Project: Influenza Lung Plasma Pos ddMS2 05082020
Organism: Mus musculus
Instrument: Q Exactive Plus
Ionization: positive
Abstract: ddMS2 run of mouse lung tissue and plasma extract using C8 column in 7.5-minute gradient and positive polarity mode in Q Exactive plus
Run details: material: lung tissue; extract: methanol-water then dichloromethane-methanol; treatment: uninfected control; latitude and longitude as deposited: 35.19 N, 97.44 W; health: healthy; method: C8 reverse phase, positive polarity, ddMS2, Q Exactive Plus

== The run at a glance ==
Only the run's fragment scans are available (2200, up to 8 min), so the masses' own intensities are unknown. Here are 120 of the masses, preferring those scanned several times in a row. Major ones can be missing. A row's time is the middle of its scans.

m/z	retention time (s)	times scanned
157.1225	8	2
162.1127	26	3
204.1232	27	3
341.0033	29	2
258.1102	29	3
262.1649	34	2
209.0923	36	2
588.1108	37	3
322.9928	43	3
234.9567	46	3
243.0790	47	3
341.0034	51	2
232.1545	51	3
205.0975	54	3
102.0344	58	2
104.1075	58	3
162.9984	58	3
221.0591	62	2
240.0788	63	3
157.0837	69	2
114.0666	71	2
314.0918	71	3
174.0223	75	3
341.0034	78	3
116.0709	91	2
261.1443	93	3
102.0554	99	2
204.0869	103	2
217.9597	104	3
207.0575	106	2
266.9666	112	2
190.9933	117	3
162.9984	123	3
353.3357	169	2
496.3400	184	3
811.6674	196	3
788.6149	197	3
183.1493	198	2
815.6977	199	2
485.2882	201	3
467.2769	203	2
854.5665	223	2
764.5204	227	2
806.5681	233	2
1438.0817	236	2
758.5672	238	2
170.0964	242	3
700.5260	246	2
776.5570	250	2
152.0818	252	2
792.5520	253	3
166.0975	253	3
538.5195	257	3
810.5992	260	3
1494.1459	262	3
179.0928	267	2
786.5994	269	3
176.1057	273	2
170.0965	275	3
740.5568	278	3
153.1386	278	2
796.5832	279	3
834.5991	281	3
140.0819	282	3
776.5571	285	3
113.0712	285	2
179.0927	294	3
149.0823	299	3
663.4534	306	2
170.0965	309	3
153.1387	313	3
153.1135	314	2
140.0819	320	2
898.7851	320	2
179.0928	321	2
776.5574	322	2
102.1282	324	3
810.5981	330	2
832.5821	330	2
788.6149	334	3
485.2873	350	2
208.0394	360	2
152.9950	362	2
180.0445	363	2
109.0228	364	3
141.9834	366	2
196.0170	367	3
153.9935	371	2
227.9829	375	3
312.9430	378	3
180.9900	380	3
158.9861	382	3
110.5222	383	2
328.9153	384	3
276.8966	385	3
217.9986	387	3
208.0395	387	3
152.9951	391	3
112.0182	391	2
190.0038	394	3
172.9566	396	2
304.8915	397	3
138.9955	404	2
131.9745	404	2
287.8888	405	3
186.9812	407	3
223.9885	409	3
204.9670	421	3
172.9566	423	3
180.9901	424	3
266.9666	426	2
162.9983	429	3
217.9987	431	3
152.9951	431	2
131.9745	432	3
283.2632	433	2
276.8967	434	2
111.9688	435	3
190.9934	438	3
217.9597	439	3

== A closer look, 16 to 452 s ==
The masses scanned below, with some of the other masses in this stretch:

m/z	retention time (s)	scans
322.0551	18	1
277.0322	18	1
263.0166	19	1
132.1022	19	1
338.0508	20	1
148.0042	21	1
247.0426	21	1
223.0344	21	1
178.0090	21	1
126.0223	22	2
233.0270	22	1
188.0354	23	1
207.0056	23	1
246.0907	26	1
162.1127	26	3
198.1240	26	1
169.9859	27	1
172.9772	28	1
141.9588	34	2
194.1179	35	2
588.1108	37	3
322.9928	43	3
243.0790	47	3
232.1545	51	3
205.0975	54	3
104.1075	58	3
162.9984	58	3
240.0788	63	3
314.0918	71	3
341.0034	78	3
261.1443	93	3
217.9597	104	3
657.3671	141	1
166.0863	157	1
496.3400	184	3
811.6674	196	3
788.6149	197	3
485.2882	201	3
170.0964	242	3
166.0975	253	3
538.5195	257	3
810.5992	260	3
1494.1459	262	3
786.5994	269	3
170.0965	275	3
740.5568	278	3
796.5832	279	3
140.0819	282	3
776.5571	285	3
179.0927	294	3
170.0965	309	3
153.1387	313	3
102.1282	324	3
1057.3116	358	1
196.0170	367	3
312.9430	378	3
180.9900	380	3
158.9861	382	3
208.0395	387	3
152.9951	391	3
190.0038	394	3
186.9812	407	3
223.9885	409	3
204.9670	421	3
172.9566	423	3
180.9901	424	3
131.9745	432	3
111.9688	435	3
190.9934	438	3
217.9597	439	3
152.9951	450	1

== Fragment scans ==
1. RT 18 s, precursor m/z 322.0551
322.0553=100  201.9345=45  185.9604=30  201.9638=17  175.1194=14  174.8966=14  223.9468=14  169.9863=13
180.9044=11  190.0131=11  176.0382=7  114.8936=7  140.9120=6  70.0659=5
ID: Reads as inorganic or metal-containing ion.

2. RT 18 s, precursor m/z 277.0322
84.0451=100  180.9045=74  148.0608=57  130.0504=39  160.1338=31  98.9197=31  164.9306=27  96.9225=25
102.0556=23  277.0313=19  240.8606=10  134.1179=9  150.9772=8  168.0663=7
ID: Reads as inorganic or metal-containing ion.

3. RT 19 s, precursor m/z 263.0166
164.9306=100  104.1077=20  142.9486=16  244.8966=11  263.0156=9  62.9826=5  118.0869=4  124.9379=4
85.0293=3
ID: Reads as inorganic or metal-containing ion. A better scan would help confirm this.

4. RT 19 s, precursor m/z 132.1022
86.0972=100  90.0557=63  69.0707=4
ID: Tentatively Leucine, CC(C)CC(N)C(=O)O or a related isomer (C6H13NO2, [M+H]+). Likely class: Carboxylic acids and derivatives.
Peak formulas, by exact mass:
90.0557 C3H8NO2+ (C3H6 lost)
86.0972 C5H12N+ (CH2O2 lost)
69.0707 C5H9+ (CH5NO2 lost)

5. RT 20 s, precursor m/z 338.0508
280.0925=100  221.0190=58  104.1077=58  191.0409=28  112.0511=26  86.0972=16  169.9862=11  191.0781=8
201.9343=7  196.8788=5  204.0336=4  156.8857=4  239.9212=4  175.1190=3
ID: Low-mass fragments fit 112.0511 C4H6N3O+, 104.1077 C5H14NO+, 86.0972 C5H12N+. Commonly read as 104.1077 (choline), 86.0972 (leucine or isoleucine immonium), though other structures fit. Formula: undetermined. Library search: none.

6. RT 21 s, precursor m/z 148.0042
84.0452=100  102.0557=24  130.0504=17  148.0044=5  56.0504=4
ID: Tentative composition C2H7NNaO3S+. Another ion of the same compound would help confirm this. Some main peaks are unassigned, so the spectrum may be mixed.

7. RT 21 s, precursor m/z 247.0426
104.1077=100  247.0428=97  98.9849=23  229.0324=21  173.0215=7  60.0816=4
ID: Tentative composition C7H12NaO8+.

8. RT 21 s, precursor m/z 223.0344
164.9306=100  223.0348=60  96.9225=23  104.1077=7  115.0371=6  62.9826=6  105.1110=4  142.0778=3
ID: Tentative composition C5H13NaO6P+. The call may need more than this one scan. Some main peaks are unassigned, so the spectrum may be mixed.

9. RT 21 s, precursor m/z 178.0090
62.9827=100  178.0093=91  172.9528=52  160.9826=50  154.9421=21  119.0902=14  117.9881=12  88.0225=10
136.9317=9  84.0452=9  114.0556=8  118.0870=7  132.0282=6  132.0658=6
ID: Reads as inorganic or metal-containing ion. A better scan would help confirm this.

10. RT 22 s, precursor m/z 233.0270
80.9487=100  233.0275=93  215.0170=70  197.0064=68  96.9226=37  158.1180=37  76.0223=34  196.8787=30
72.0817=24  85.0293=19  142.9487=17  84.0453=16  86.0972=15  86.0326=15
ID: Precursor loses H2O to 215.0170, 2 H2O to 197.0064. Formula: undetermined. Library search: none.

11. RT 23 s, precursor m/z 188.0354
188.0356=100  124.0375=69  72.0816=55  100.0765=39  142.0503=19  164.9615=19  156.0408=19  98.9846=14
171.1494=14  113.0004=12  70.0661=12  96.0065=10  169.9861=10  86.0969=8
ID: [M+Na]+ of C5H11NO3S; best candidate, uncertain: Methionine sulfoxide, C[S+]([O-])CCC(N)C(=O)O.
Structure candidates for C5H11NO3S [M+Na]+, most likely first:
Methionine sulfoxide, C[S+]([O-])CCC(N)C(=O)O 0.63
other 0.37
Peak formulas, by exact mass:
188.0356 C5H11NNaO3S+ (precursor)
124.0375 C4H7NNaO2+ (CH4OS lost)
100.0765 C5H10NO+ (HNaO2S lost)
96.0065 C2H3NNaO2+ (C3H8OS lost)
72.0816 C4H10N+ (CHNaO3S lost)
70.0661 C4H8N+ (CH3NaO3S lost)

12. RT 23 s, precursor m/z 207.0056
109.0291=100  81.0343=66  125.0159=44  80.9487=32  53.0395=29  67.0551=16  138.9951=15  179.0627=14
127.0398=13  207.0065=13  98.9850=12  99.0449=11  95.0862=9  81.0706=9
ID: Tentative composition C6H8O6P+. Another ion of the same compound would help confirm this.
Peak formulas, by exact mass:
207.0065 C6H8O6P+ (precursor)
127.0398 C6H7O3+ (HPO3 lost)
109.0291 C6H5O2+ (H3PO4 lost)
99.0449 C5H7O2+ (CHO4P lost)
98.9850 H4O4P+ (C6H4O2 lost)
81.0343 C5H5O+ (CH3O5P lost)
67.0551 C5H7+ (CHO6P lost)
53.0395 C4H5+ (C2H3O6P lost)

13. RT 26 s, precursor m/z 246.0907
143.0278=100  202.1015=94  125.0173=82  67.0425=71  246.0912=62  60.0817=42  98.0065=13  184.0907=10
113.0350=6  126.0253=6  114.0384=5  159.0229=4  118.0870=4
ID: Ion C9H16N3O3S+, likely [M]+ of C9H16N3O3S; structure open. Likely class: Carboxylic acids and derivatives.
Structure candidates, most likely first:
C[N+](C)(C)C(C(=O)[O-])C(O)c1c[nH]c(=S)[nH]1 as [M+H]+ 0.27
C[N+](C)(C)C(Cc1cnc(SO)[nH]1)C(=O)O as [M]+ 0.21
other 0.52
Peak formulas, by exact mass:
246.0912 C9H16N3O3S+ (precursor)
202.1015 C8H16N3OS+ (CO2 lost)
184.0907 C8H14N3S+ (CH2O3 lost)
143.0278 C5H7N2OS+ (C4H9NO2 lost)
125.0173 C5H5N2S+ (C4H11NO3 lost)
114.0384 C5H8NS+ (C4H8N2O3 lost)
113.0350 C4H5N2O2+ (C5H11NOS lost)
98.0065 C4H4NS+ (C5H12N2O3 lost)
60.0817 C3H10N+ (C6H6N2O3S lost)

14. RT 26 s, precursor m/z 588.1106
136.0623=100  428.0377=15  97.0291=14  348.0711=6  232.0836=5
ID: [M+H]+ of C17H27N5O14P2; probably CCOC1OC(COP(=O)(O)OP(=O)(O)OCC2OC(n3cnc4c(N)ncnc43)C(O)C2O)C(O)C1O or a near isomer. Likely class: Purine nucleotides.
Peak formulas, by exact mass:
97.0291 C5H5O2+

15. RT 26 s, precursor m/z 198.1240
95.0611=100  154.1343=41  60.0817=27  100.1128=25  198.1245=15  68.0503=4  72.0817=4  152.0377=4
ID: [M+H]+ of C9H15N3O2; best candidate, uncertain: Hercynine, C[N+](C)(C)C(Cc1cnc[nH]1)C(=O)[O-]. Likely class: Carboxylic acids and derivatives.
Structure candidates for C9H15N3O2 [M+H]+, most likely first:
Hercynine, C[N+](C)(C)C(Cc1cnc[nH]1)C(=O)[O-] 0.70
other 0.30
Peak formulas, by exact mass:
198.1245 C9H16N3O2+ (precursor)
154.1343 C8H16N3+ (CO2 lost)
100.1128 C6H14N+ (C3H2N2O2 lost)
95.0611 C5H7N2+ (C4H9NO2 lost)
72.0817 C4H10N+ (C5H6N2O2 lost)
68.0503 C4H6N+ (C5H10N2O2 lost)
60.0817 C3H10N+ (C6H6N2O2 lost)

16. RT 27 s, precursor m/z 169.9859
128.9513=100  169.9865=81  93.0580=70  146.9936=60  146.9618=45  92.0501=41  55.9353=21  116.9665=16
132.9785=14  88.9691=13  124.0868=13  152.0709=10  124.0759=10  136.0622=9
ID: Formula: undetermined. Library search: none.

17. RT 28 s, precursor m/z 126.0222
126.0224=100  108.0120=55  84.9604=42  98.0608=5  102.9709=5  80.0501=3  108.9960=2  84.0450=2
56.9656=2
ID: Taurine, NCCS(=O)(=O)O; C2H7NO3S, [M+H]+. No standard was run. Likely class: Organic sulfonic acids and derivatives.
Structure candidates for C2H7NO3S [M+H]+, most likely first:
Taurine, NCCS(=O)(=O)O 0.95
other 0.05
Peak formulas, by exact mass:
126.0224 C2H8NO3S+ (precursor)
108.9960 C2H5O3S+ (NH3 lost)
108.0120 C2H6NO2S+ (H2O lost)

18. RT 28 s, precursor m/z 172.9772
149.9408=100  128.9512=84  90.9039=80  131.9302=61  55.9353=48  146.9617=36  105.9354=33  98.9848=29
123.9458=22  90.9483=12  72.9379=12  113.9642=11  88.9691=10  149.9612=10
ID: Reads as inorganic or metal-containing ion.

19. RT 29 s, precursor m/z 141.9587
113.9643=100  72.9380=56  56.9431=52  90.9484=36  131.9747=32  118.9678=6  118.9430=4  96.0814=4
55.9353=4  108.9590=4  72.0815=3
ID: Reads as inorganic or metal-containing ion.

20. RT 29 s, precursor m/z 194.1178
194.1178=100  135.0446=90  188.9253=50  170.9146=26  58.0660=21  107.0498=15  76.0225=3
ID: Tentatively (4-carboxyphenyl)methyl-trimethylazanium, C[N+](C)(C)Cc1ccc(C(=O)O)cc1 or a related isomer (C11H16NO2, [M]+).
Structure candidates for C11H16NO2 [M]+, most likely first:
(4-carboxyphenyl)methyl-trimethylazanium, C[N+](C)(C)Cc1ccc(C(=O)O)cc1 0.46
(3-carboxyphenyl)methyl-trimethylazanium, C[N+](C)(C)Cc1cccc(C(=O)O)c1 0.03
other 0.51
Peak formulas, by exact mass:
194.1178 C11H16NO2+ (precursor)
135.0446 C8H7O2+ (C3H9N lost)
107.0498 C7H7O+ (C4H9NO lost)
58.0660 C3H8N+ (C8H8O2 lost)

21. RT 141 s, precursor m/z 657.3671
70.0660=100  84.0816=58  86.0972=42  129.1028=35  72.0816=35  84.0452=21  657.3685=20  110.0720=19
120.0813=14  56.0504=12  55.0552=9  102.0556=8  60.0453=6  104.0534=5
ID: Low-mass fragments fit 129.1028 C6H13N2O+, 120.0813 C8H10N+, 110.0720 C5H8N3+, 102.0556 C4H8NO2+, 86.0972 C5H12N+, 84.0816 C5H10N+, 84.0452 C4H6NO+, 72.0816 C4H10N+, 70.0660 C4H8N+, 60.0453 C2H6NO+, 56.0504 C3H6N+, 55.0552 C4H7+. Commonly read as 110.0720 (histidine immonium), 86.0972 (leucine or isoleucine immonium), 84.0816 (lysine or pipecolate immonium), though other structures fit. Formula: undetermined. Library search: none.

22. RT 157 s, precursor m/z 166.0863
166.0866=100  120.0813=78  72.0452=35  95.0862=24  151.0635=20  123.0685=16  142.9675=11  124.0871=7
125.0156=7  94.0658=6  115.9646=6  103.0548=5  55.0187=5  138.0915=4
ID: Ion C9H12NO2+, likely [M+H]+ of C9H11NO2; structure open.
Structure candidates for C9H11NO2 [M+H]+, most likely first:
Phenylalanine, NC(Cc1ccccc1)C(=O)O 0.20
other 0.80
Peak formulas, by exact mass:
166.0866 C9H12NO2+ (precursor)
151.0635 C8H9NO2+•
138.0915 C8H12NO+ (CO lost)
123.0685 C7H9NO+•
120.0813 C8H10N+ (CH2O2 lost)
103.0548 C8H7+ (CH5NO2 lost)
95.0862 C7H11+ (C2HNO2 lost)
94.0658 C6H8N+ (C3H4O2 lost)
72.0452 C3H6NO+ (C6H6O lost)
55.0187 C3H3O+ (C6H9NO lost)

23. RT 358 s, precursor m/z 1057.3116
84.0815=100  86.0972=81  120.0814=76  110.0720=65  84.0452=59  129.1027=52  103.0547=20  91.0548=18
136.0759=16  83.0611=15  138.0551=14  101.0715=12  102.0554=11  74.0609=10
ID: Low-mass fragments fit 120.0814 C8H10N+, 110.0720 C5H8N3+, 103.0547 C8H7+, 102.0554 C4H8NO2+, 101.0715 C4H9N2O+, 91.0548 C7H7+, 86.0972 C5H12N+, 84.0815 C5H10N+, 84.0452 C4H6NO+, 83.0611 C4H7N2+, 74.0609 C3H8NO+. Commonly read as 120.0814 (phenylalanine immonium), 110.0720 (histidine immonium), 91.0548 (benzyl or tropylium), though other structures fit. Formula: undetermined. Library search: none.

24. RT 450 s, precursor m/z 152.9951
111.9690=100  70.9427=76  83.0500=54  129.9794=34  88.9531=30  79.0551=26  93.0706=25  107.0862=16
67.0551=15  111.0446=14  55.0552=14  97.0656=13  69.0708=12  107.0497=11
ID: Formula: undetermined. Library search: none.

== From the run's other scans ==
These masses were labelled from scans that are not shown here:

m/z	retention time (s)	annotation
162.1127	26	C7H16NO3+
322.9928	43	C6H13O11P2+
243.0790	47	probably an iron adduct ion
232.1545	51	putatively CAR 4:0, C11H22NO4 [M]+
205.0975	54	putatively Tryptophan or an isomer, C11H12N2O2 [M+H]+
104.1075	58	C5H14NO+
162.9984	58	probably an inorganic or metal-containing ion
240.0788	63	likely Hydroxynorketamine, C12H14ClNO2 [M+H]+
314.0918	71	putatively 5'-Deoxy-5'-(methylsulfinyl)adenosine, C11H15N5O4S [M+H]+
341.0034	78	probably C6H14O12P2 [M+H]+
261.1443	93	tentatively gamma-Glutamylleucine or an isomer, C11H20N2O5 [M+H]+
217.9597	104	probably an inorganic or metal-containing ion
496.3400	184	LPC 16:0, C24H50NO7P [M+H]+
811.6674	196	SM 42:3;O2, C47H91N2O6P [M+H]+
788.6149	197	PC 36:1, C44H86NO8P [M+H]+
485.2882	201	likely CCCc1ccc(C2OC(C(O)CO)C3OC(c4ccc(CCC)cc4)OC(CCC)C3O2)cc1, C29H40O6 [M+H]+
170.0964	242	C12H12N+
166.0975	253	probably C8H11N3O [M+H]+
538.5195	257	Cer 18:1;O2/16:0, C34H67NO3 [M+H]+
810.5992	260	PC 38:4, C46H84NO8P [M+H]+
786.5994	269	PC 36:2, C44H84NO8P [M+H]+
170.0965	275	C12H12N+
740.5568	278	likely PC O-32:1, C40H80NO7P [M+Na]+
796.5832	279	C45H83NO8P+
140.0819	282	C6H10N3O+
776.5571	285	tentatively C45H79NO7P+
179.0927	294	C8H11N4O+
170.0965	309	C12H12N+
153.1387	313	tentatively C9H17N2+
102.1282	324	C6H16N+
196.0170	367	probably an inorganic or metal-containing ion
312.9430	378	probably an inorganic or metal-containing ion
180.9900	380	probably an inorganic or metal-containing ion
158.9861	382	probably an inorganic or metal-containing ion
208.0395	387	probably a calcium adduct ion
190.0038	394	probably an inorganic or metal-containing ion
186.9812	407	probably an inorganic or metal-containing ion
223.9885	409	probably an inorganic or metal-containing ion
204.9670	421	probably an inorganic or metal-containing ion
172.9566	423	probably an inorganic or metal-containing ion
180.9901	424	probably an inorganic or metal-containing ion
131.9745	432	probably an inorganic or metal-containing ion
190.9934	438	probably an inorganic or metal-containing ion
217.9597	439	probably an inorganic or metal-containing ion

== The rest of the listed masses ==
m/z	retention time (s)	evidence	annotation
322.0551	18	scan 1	probably an inorganic or metal-containing ion
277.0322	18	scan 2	probably an inorganic or metal-containing ion
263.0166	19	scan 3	probably an inorganic or metal-containing ion
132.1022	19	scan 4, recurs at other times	tentatively Leucine or an isomer, C6H13NO2 [M+H]+ (perhaps background, or a peak's tail)
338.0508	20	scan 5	unknown
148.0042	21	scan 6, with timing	probably [M+Na]+ of the molecule that gives 126.0223 (Taurine)
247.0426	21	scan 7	tentatively C7H12NaO8+
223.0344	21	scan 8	tentatively C5H13NaO6P+ (the spectrum may be mixed)
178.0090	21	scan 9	probably an inorganic or metal-containing ion
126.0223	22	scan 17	Taurine, C2H7NO3S [M+H]+
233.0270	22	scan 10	unknown
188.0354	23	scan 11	tentatively Methionine sulfoxide, C5H11NO3S [M+Na]+
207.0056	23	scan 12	tentatively C6H8O6P+
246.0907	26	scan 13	probably C9H16N3O3S [M]+
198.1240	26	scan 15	tentatively Hercynine, C9H15N3O2 [M+H]+
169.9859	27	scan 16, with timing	probably [M+2Na-H]+ of the molecule that gives 126.0223 (Taurine)
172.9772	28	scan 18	probably an inorganic or metal-containing ion
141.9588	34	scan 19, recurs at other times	probably an inorganic or metal-containing ion (perhaps background, or a peak's tail)
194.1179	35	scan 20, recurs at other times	tentatively (4-carboxyphenyl)methyl-trimethylazanium or an isomer, C11H16NO2 [M]+, usually a lab contaminant (perhaps background, or a peak's tail)
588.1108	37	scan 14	likely CCOC1OC(COP(=O)(O)OP(=O)(O)OCC2OC(n3cnc4c(N)ncnc43)C(O)C2O)C(O)C1O or an isomer, C17H27N5O14P2 [M+H]+
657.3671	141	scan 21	unknown
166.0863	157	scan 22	probably C9H11NO2 [M+H]+
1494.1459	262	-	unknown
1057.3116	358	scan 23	unknown
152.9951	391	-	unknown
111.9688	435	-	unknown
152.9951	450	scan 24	unknown

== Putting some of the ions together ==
- At 22 s, 3 masses probably come from one molecule, Taurine (C2H7NO3S): 126.0223 [M+H]+, 148.0042 [M+Na]+ and 169.9859 [M+2Na-H]+.